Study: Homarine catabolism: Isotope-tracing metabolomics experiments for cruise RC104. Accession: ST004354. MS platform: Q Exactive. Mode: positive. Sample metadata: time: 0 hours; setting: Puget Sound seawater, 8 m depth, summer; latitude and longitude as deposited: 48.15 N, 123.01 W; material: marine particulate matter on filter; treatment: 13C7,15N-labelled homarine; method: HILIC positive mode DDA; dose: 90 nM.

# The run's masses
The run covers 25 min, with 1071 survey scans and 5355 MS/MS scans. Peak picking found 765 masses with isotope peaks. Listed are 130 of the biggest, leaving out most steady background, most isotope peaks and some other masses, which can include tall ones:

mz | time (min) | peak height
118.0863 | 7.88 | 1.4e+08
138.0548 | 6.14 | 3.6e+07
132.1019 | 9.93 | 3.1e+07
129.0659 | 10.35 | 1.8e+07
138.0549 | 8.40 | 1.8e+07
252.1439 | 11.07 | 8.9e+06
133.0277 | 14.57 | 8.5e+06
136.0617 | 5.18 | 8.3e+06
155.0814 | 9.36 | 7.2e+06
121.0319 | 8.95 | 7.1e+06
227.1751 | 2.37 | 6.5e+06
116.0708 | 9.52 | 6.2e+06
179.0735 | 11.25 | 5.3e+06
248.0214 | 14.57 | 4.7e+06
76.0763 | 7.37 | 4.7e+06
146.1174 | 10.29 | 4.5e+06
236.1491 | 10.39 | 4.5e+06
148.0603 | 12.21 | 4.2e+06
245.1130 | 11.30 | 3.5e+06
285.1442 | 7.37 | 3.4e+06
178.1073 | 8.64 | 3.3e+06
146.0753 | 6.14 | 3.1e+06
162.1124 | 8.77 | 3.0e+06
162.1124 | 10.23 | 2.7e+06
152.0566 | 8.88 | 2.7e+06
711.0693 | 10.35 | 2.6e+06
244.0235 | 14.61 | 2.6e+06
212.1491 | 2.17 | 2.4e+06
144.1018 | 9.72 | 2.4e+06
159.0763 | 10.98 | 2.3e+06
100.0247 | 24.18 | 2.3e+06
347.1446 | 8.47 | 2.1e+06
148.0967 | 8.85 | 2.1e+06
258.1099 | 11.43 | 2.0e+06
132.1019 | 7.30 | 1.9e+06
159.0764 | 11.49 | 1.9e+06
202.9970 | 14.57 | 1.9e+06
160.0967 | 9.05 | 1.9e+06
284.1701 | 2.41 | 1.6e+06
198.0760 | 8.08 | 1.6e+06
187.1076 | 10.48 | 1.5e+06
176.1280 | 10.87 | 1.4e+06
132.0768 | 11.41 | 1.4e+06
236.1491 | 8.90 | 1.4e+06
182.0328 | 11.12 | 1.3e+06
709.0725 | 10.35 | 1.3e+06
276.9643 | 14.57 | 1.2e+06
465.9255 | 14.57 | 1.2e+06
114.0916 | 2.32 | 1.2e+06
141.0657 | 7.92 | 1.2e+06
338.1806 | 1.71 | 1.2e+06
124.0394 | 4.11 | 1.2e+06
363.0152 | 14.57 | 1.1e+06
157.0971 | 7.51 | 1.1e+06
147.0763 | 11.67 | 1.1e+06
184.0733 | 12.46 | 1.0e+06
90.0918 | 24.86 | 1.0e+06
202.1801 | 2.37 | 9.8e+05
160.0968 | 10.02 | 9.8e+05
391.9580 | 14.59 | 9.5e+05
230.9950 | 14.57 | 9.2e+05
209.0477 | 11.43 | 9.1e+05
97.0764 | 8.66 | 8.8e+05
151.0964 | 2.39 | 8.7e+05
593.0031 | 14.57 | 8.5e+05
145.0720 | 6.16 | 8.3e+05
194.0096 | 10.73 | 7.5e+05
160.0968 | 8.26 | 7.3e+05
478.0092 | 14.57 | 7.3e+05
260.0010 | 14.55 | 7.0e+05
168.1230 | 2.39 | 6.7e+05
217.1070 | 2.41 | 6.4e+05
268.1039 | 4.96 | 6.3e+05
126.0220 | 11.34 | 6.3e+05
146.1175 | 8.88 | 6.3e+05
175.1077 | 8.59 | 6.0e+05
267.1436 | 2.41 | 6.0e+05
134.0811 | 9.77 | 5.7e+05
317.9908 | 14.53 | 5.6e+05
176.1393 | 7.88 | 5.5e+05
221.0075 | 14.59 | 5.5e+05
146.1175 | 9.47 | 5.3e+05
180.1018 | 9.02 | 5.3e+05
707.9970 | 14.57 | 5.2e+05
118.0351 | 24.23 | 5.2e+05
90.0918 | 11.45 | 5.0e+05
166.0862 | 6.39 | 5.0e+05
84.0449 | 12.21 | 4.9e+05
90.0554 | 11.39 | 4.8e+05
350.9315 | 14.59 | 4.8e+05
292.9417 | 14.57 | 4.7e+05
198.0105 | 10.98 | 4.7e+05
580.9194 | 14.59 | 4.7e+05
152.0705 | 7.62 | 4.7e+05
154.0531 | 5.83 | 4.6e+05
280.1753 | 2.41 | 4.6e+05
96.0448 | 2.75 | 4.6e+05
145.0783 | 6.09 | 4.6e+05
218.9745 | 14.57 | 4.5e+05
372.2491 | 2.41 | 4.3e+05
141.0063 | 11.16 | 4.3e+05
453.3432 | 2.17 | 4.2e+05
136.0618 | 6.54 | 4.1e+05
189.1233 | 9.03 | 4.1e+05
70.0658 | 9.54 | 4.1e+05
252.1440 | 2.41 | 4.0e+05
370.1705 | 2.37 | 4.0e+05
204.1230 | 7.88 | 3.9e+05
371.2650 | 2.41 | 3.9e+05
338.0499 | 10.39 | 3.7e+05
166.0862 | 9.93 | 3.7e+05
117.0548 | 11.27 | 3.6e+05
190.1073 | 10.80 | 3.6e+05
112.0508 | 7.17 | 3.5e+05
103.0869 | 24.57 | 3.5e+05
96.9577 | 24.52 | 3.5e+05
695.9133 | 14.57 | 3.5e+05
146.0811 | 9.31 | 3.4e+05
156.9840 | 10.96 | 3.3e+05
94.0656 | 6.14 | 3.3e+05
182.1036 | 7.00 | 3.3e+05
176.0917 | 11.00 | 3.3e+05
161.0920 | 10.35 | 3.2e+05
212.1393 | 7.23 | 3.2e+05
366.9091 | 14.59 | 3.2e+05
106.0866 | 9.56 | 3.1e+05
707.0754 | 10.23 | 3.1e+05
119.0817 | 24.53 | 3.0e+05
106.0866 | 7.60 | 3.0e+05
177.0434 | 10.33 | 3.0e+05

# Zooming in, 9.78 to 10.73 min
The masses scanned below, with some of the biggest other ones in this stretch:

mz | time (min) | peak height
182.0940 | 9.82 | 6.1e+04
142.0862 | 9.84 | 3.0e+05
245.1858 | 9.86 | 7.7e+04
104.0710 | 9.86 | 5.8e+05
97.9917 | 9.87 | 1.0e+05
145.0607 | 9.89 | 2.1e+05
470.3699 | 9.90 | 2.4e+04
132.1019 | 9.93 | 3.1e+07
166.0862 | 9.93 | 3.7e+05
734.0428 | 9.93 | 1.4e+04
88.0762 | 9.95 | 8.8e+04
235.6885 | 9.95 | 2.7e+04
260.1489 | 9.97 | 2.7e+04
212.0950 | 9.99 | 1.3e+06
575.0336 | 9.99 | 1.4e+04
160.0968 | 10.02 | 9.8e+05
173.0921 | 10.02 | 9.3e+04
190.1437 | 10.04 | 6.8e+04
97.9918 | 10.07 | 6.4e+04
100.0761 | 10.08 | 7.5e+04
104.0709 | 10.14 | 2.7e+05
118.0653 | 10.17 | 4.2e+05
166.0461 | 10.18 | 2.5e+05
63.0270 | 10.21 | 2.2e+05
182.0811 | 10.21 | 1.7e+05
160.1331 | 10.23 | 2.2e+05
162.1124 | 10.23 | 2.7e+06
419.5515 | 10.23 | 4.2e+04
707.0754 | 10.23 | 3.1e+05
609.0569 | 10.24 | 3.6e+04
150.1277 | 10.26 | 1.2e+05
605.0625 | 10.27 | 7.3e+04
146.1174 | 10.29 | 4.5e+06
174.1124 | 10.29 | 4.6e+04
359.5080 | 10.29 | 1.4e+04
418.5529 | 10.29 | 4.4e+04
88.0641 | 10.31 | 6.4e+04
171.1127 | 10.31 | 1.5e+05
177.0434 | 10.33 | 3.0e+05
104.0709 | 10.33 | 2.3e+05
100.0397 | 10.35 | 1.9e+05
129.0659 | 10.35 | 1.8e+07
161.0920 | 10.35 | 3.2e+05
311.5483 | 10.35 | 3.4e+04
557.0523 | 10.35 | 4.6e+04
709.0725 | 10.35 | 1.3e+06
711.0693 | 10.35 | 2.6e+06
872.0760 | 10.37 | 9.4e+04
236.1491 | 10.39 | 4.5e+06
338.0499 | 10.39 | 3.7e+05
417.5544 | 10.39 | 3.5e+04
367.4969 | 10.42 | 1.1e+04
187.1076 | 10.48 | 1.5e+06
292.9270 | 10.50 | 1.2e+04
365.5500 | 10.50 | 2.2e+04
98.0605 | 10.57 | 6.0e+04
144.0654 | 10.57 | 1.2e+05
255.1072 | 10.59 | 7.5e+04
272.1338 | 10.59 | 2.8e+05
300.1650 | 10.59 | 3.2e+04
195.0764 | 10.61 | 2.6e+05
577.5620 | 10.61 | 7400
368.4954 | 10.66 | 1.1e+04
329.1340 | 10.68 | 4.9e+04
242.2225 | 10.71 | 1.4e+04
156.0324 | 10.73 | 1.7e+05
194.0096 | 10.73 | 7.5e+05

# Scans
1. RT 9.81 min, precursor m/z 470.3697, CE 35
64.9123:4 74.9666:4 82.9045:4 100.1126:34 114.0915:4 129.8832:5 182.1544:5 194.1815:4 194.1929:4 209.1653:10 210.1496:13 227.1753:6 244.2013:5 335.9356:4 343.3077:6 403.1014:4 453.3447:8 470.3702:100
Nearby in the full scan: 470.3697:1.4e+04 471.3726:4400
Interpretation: Tentative composition C24H48N5O4+.
Fragment ions:
470.3702: C24H48N5O4+ (precursor)
453.3447: C24H45N4O4+
343.3077: C18H39N4O2+
227.1753: C12H23N2O2+
210.1496: C12H20NO2+
209.1653: C12H21N2O+
182.1544: C11H20NO+
114.0915: C6H12NO+
100.1126: C6H14N+

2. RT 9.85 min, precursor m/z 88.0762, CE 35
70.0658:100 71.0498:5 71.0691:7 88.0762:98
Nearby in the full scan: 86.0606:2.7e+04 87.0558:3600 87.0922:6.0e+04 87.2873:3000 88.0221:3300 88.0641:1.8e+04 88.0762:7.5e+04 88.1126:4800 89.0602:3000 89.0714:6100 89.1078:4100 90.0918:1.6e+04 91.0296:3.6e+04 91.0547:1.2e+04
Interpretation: Losses from the precursor: H2O to 70.0658. Low-mass fragments fit 71.0498 C4H7O+, 70.0658 C4H8N+.

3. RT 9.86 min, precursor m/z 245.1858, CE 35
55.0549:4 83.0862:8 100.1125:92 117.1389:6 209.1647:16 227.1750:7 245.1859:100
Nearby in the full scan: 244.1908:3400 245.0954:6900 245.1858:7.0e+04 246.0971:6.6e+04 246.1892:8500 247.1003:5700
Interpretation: C12H25N2O3+; most likely C12H24N2O3 as [M+H]+. No structure assigned.
Chance of each structure for C12H24N2O3 [M+H]+:
6-(6-aminohexylamino)-6-oxohexanoic acid, NCCCCCCNC(=O)CCCCC(=O)O (in silico): 22%
not listed: 78%
Fragment ions:
245.1859: C12H25N2O3+ (precursor)
209.1647: C12H21N2O+
117.1389: C6H17N2+
100.1125: C6H14N+
83.0862: C6H11+
55.0549: C4H7+

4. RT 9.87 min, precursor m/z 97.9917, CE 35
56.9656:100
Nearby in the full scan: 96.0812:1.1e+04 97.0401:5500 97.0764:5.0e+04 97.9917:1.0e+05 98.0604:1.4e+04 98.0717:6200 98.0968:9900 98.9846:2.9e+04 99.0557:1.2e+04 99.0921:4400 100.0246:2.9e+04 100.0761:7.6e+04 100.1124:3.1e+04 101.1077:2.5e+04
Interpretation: Reads as inorganic or metal-containing ion. This scan alone may not settle the call.

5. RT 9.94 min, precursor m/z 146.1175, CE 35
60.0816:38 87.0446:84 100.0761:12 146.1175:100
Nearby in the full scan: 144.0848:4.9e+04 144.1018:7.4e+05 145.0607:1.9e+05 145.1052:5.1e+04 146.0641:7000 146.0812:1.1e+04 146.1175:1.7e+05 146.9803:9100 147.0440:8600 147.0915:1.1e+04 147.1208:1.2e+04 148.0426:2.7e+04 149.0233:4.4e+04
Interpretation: Tentatively Acetylcholine, CC(=O)OCC[N+](C)(C)C or a related isomer (C7H16NO2, [M]+). Class: Organonitrogen compounds.
Chance of each structure for C7H16NO2 [M]+:
Acetylcholine, CC(=O)OCC[N+](C)(C)C: 49%
Deoxycarnitine, C[N+](C)(C)CCCC(=O)O: 5%
not listed: 46%
Fragment ions:
146.1175: C7H16NO2+ (precursor)
100.0761: C5H10NO+
87.0446: C4H7O2+
60.0816: C3H10N+

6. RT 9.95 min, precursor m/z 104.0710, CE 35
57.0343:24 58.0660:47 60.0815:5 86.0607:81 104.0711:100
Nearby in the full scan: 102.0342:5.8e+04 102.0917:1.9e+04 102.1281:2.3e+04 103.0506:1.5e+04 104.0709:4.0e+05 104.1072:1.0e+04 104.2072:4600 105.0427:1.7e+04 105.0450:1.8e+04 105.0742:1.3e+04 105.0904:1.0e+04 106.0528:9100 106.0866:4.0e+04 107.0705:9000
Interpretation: Tentatively 3-aminoisobutanoic acid, CC(CN)C(=O)O or a related isomer (C4H9NO2, [M+H]+).
Chance of each structure for C4H9NO2 [M+H]+:
3-aminoisobutanoic acid, CC(CN)C(=O)O: 34%
not listed: 66%
Fragment ions:
104.0711: C4H10NO2+ (precursor)
86.0607: C4H8NO+
60.0815: C3H10N+
58.0660: C3H8N+
57.0343: C3H5O+

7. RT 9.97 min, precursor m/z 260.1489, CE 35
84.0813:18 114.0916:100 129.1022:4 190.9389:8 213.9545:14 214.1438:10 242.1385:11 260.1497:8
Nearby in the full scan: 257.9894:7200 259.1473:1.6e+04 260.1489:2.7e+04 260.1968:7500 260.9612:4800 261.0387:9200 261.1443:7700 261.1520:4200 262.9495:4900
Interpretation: C12H22NO5+; most likely C12H21NO5 as [M+H]+. No structure assigned.
Chance of each structure for C12H21NO5 [M+H]+:
6-(5-carboxypentylamino)-6-oxohexanoic acid, O=C(O)CCCCCNC(=O)CCCCC(=O)O: 46%
6-(6-aminohexanoyloxy)-6-oxohexanoic acid, NCCCCCC(=O)OC(=O)CCCCC(=O)O: 7%
not listed: 47%
Fragment ions:
260.1497: C12H22NO5+ (precursor)
242.1385: C12H20NO4+
214.1438: C11H20NO3+
114.0916: C6H12NO+
84.0813: C5H10N+

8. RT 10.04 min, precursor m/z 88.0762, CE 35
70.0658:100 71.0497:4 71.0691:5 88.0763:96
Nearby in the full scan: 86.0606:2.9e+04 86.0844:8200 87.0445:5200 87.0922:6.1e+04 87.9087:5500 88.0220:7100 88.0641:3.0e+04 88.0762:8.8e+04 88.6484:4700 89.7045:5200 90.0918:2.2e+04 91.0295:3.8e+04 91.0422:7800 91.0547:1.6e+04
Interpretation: Losses from the precursor: H2O to 70.0658. Low-mass fragments fit 70.0658 C4H8N+.

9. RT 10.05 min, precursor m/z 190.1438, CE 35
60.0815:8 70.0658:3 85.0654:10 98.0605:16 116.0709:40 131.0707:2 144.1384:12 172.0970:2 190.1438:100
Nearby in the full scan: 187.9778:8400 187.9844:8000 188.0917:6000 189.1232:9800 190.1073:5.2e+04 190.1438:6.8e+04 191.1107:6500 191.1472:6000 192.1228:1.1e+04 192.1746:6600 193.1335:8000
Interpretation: Ion formula C9H20NO3+; adduct and structure open.
Fragment ions:
190.1438: C9H20NO3+ (precursor)
144.1384: C8H18NO+
131.0707: C6H11O3+
116.0709: C5H10NO2+
98.0605: C5H8NO+
85.0654: C5H9O+
70.0658: C4H8N+
60.0815: C3H10N+

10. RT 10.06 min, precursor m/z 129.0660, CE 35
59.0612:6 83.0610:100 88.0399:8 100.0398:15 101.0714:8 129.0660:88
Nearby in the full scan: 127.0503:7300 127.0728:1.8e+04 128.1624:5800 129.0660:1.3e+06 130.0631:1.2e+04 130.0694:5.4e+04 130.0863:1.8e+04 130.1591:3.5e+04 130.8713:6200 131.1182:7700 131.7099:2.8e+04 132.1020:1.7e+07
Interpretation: C5H9N2O2+; most likely C5H8N2O2 as [M+H]+. No structure assigned. Class: Carboxylic acids and derivatives.
Chance of each structure for C5H8N2O2 [M+H]+:
1,2,5,6-tetrahydropyrimidine-6-carboxylic acid, O=C(O)C1CC=NCN1: 10%
1,2,3,6-tetrahydropyrazine-2-carboxylic acid, O=C(O)C1CN=CCN1: 8%
not listed: 82%
Fragment ions:
129.0660: C5H9N2O2+ (precursor)
101.0714: C4H9N2O+
100.0398: C4H6NO2+
88.0399: C3H6NO2+
83.0610: C4H7N2+
59.0612: C2H7N2+

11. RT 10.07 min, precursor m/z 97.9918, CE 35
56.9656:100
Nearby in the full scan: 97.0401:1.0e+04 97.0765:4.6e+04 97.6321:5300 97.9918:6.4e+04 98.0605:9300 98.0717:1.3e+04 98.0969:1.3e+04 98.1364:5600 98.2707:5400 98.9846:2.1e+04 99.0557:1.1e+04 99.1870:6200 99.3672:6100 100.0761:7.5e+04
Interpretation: Reads as inorganic or metal-containing ion.

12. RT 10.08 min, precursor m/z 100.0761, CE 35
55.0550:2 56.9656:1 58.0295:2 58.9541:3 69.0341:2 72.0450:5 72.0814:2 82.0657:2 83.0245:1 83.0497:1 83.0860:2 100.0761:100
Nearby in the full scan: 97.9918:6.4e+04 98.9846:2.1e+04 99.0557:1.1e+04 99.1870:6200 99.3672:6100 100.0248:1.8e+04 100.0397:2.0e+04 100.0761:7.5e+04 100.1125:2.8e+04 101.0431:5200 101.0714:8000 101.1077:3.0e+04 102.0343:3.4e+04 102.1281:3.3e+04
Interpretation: Ion formula C5H10NO+; adduct and structure open.
Fragment ions:
100.0761: C5H10NO+ (precursor)
83.0497: C5H7O+
82.0657: C5H8N+
72.0814: C4H10N+
72.0450: C3H6NO+
69.0341: C4H5O+
58.0295: C2H4NO+
55.0550: C4H7+

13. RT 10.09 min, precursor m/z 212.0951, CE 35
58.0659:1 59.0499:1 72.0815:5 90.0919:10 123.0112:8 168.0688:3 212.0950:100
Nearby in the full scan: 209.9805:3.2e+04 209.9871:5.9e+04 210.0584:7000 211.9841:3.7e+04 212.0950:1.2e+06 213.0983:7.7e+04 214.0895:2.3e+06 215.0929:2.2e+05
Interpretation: Ion formula C7H18NO4S+; adduct and structure open. Class: Organic sulfonic acids and derivatives.
Fragment ions:
212.0950: C7H18NO4S+ (precursor)
168.0688: C5H14NO3S+
123.0112: C3H7O3S+
90.0919: C4H12NO+
72.0815: C4H10N+
59.0499: C3H7O+
58.0659: C3H8N+

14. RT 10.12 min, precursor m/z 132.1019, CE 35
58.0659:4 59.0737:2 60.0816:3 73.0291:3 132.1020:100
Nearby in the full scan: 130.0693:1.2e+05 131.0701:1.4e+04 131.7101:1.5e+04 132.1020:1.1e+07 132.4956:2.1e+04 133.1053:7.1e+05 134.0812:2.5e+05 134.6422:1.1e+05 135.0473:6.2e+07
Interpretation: [M+H]+ of C6H13NO2; probably Beta-alanine betaine, C[N+](C)(C)CCC(=O)[O-] or a near isomer. Class: Organonitrogen compounds.
Fragment ions:
132.1020: C6H14NO2+ (precursor)
73.0291: C3H5O2+
60.0816: C3H10N+ protonated trimethylamine
58.0659: C3H8N+ dimethyliminium

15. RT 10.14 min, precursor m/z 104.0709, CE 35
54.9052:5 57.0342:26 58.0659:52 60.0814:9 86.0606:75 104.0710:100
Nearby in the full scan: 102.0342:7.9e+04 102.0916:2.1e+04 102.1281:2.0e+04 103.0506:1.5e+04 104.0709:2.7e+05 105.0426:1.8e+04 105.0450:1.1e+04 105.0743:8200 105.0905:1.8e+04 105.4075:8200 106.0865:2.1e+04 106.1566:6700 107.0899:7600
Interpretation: Likely 3-aminoisobutanoic acid, CC(CN)C(=O)O (C4H9NO2, [M+H]+).
Chance of each structure for C4H9NO2 [M+H]+:
3-aminoisobutanoic acid, CC(CN)C(=O)O: 79%
not listed: 21%
Fragment ions:
104.0710: C4H10NO2+ (precursor)
86.0606: C4H8NO+
60.0814: C3H10N+
58.0659: C3H8N+
57.0342: C3H5O+

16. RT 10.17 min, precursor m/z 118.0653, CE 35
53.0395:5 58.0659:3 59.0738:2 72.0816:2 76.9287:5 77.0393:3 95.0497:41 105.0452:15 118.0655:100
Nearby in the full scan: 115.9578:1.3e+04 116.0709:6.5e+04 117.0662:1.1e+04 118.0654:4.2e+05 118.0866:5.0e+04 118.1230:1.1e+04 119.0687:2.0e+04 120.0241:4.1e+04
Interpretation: Tentative composition C8H8N+.

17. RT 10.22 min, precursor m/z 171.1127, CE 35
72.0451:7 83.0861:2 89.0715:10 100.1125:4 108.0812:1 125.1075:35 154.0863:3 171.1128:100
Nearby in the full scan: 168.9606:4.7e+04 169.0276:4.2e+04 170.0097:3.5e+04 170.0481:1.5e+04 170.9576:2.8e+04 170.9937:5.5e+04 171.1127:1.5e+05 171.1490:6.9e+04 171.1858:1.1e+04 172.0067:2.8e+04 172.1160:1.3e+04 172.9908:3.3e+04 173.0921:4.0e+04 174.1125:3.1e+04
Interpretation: C8H15N2O2+; most likely C8H14N2O2 as [M+H]+. No structure assigned. Class: Carboxylic acids and derivatives. The spectrum may be mixed.
Fragment ions:
171.1128: C8H15N2O2+ (precursor)
154.0863: C8H12NO2+
125.1075: C7H13N2+
108.0812: C7H10N+
100.1125: C6H14N+
89.0715: C3H9N2O+
83.0861: C6H11+
72.0451: C3H6NO+

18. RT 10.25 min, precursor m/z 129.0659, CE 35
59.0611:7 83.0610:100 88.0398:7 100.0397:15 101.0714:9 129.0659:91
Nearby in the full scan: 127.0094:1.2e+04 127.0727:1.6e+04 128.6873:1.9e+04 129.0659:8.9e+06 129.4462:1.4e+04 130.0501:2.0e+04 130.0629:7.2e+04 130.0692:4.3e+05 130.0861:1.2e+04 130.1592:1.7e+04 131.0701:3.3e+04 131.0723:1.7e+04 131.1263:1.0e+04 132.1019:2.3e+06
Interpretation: C5H9N2O2+; most likely C5H8N2O2 as [M+H]+. No structure assigned. Class: Carboxylic acids and derivatives.
Chance of each structure for C5H8N2O2 [M+H]+:
1,2,5,6-tetrahydropyrimidine-6-carboxylic acid, O=C(O)C1CC=NCN1: 10%
1,2,3,6-tetrahydropyrazine-2-carboxylic acid, O=C(O)C1CN=CCN1: 8%
not listed: 82%
Fragment ions:
129.0659: C5H9N2O2+ (precursor)
101.0714: C4H9N2O+
100.0397: C4H6NO2+
88.0398: C3H6NO2+
83.0610: C4H7N2+
59.0611: C2H7N2+

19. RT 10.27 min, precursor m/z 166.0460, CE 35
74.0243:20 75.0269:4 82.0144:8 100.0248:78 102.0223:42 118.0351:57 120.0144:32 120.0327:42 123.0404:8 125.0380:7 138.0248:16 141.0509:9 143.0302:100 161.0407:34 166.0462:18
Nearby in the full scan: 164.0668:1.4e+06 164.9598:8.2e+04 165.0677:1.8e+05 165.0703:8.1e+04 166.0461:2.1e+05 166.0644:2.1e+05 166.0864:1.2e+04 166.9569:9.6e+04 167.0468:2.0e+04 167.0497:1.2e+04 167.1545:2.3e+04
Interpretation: Likely magnesium adduct ion: MgC5H8N3O2+. The spectrum may be mixed.

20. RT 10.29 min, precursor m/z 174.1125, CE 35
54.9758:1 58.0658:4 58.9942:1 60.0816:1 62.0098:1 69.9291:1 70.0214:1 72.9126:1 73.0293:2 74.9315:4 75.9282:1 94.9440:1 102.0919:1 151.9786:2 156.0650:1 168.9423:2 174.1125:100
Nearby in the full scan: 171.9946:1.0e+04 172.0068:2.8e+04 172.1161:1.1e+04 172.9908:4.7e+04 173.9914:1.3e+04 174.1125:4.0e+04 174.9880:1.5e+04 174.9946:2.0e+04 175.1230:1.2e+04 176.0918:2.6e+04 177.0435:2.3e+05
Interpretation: Tentative composition C8H16NO3+.

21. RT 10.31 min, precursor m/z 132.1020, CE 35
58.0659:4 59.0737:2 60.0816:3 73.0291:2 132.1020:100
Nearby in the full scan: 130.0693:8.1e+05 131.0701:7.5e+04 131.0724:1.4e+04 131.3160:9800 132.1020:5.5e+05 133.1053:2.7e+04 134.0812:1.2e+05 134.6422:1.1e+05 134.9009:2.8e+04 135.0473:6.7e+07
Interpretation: [M+H]+ of C6H13NO2; probably Beta-alanine betaine, C[N+](C)(C)CCC(=O)[O-] or a near isomer. Class: Organonitrogen compounds.
Fragment ions:
132.1020: C6H14NO2+ (precursor)
73.0291: C3H5O2+
60.0816: C3H10N+ protonated trimethylamine
58.0659: C3H8N+ dimethyliminium

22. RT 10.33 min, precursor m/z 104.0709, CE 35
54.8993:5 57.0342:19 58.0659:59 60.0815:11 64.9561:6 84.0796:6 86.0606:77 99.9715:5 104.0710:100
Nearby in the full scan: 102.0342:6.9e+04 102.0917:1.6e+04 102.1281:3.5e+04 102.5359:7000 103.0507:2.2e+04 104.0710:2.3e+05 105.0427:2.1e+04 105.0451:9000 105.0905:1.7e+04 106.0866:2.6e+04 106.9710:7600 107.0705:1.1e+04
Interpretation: Tentatively 3-aminoisobutanoic acid, CC(CN)C(=O)O or a related isomer (C4H9NO2, [M+H]+).
Chance of each structure for C4H9NO2 [M+H]+:
3-aminoisobutanoic acid, CC(CN)C(=O)O: 34%
not listed: 66%
Fragment ions:
104.0710: C4H10NO2+ (precursor)
86.0606: C4H8NO+
60.0815: C3H10N+
58.0659: C3H8N+
57.0342: C3H5O+

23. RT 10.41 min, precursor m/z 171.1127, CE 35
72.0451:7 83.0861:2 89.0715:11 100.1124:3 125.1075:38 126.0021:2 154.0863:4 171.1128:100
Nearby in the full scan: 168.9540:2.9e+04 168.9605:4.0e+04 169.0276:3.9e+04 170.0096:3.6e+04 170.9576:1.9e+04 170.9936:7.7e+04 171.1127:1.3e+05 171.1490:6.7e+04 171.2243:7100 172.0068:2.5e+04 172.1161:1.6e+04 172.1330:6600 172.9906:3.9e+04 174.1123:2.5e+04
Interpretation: C8H15N2O2+; most likely C8H14N2O2 as [M+H]+. No structure assigned. Class: Carboxylic acids and derivatives. The spectrum may be mixed.
Fragment ions:
171.1128: C8H15N2O2+ (precursor)
154.0863: C8H12NO2+
125.1075: C7H13N2+
100.1124: C6H14N+
89.0715: C3H9N2O+
83.0861: C6H11+
72.0451: C3H6NO+

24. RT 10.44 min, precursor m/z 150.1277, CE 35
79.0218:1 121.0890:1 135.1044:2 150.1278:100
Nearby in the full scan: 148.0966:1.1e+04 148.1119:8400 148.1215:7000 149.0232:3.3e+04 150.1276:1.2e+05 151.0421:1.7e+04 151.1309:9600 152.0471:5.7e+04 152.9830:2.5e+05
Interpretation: Ion formula C10H16N+; adduct and structure open.
Fragment ions:
150.1278: C10H16N+ (precursor)
135.1044: C9H13N+•
121.0890: C8H11N+•

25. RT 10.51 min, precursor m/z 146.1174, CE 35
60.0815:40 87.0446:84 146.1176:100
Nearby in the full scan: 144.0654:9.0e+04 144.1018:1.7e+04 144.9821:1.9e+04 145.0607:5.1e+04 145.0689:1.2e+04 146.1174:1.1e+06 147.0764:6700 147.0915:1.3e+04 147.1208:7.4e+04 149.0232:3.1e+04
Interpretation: Ion formula C7H16NO2+; adduct and structure open.
Chance of each structure for C7H16NO2 [M]+:
Deoxycarnitine, C[N+](C)(C)CCCC(=O)O: 41%
Acetylcholine, CC(=O)OCC[N+](C)(C)C: 32%
not listed: 27%
Fragment ions:
146.1176: C7H16NO2+ (precursor)
87.0446: C4H7O2+
60.0815: C3H10N+

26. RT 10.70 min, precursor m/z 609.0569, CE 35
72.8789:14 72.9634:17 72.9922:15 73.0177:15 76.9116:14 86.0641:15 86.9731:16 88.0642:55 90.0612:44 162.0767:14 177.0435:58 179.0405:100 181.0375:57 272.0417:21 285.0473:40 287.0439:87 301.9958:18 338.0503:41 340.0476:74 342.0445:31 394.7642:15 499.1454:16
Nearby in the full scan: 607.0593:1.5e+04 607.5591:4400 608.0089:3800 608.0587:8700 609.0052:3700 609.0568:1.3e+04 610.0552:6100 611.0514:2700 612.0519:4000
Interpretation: Low-mass fragments fit 162.0767 C6H12NO4+, 72.9922 C2HO3+.

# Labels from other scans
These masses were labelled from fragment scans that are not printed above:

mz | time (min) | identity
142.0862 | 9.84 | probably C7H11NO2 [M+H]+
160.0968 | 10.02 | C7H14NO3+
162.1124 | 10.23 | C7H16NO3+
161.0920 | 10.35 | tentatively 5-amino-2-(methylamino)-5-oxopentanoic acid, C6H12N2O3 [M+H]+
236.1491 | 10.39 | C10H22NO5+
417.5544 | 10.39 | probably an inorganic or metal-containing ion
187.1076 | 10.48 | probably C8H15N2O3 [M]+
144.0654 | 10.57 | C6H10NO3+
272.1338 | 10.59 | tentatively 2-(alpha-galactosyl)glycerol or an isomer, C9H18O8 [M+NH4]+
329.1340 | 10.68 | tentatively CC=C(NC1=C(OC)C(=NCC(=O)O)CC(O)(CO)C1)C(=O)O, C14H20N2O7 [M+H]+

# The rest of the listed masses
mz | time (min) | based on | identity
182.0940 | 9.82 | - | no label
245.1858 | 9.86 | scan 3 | probably C12H24N2O3 [M+H]+
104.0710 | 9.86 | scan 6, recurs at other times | tentatively 3-aminoisobutanoic acid or an isomer, C4H9NO2 [M+H]+ (perhaps background, or a peak's tail)
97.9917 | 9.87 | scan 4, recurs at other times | probably an inorganic or metal-containing ion (perhaps background, or a peak's tail)
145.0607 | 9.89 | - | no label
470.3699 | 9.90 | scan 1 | tentatively C24H48N5O4+
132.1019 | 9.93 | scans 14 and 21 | likely Beta-alanine betaine or an isomer, C6H13NO2 [M+H]+
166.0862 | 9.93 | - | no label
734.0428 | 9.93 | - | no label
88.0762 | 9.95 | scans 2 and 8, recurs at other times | no label (perhaps background, or a peak's tail)
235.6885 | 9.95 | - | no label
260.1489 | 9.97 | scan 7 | probably C12H21NO5 [M+H]+
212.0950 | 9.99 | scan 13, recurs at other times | C7H18NO4S+ (perhaps background, or a peak's tail)
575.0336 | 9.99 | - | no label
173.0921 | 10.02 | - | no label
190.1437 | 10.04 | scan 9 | C9H20NO3+
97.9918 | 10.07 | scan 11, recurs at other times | probably an inorganic or metal-containing ion (perhaps background, or a peak's tail)
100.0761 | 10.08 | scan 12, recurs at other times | C5H10NO+ (perhaps background, or a peak's tail)
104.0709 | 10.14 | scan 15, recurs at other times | likely 3-aminoisobutanoic acid, C4H9NO2 [M+H]+ (perhaps background, or a peak's tail)
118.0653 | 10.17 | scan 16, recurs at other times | tentatively C8H8N+ (perhaps background, or a peak's tail)
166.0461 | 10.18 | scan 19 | probably a magnesium adduct ion
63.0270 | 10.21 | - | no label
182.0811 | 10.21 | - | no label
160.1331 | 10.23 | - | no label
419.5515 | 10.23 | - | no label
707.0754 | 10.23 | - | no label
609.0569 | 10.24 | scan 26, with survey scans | probably an isotope peak of 607.0599
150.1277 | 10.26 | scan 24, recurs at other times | C10H16N+ (perhaps background, or a peak's tail)
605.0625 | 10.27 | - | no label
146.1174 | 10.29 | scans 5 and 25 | tentatively Acetylcholine or an isomer, C7H16NO2 [M]+
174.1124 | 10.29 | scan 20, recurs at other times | tentatively C8H16NO3+ (perhaps background, or a peak's tail)
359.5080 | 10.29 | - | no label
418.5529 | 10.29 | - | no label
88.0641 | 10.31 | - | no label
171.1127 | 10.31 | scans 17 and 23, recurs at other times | probably C8H14N2O2 [M+H]+ (the spectrum may be mixed) (perhaps background, or a peak's tail)
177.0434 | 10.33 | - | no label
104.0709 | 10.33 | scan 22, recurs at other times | tentatively 3-aminoisobutanoic acid or an isomer, C4H9NO2 [M+H]+ (perhaps background, or a peak's tail)
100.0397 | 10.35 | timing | probably an in-source fragment of the molecule that gives 129.0659 (C5H8N2O2)
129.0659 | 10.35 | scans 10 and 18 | probably C5H8N2O2 [M+H]+
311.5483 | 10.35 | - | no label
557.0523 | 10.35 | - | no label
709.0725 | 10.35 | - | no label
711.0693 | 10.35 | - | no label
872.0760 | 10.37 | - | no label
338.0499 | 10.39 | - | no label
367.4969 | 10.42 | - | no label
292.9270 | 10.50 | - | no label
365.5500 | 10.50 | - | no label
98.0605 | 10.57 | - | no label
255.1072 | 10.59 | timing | probably [M+H]+ of the molecule that gives 272.1338 (tentatively 2-(alpha-galactosyl)glycerol or an isomer)
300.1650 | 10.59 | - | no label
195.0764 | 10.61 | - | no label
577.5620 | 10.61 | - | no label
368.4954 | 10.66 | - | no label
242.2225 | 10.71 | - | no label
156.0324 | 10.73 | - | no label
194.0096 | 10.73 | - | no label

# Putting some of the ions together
- At 10.35 min, 2 masses probably come from one molecule, C5H8N2O2: 129.0659 [M+H]+ and 100.0397 fragment.
- At 10.59 min, 2 masses probably come from one molecule, tentatively 2-(alpha-galactosyl)glycerol or an isomer (C9H18O8): 272.1338 [M+NH4]+ and 255.1072 [M+H]+.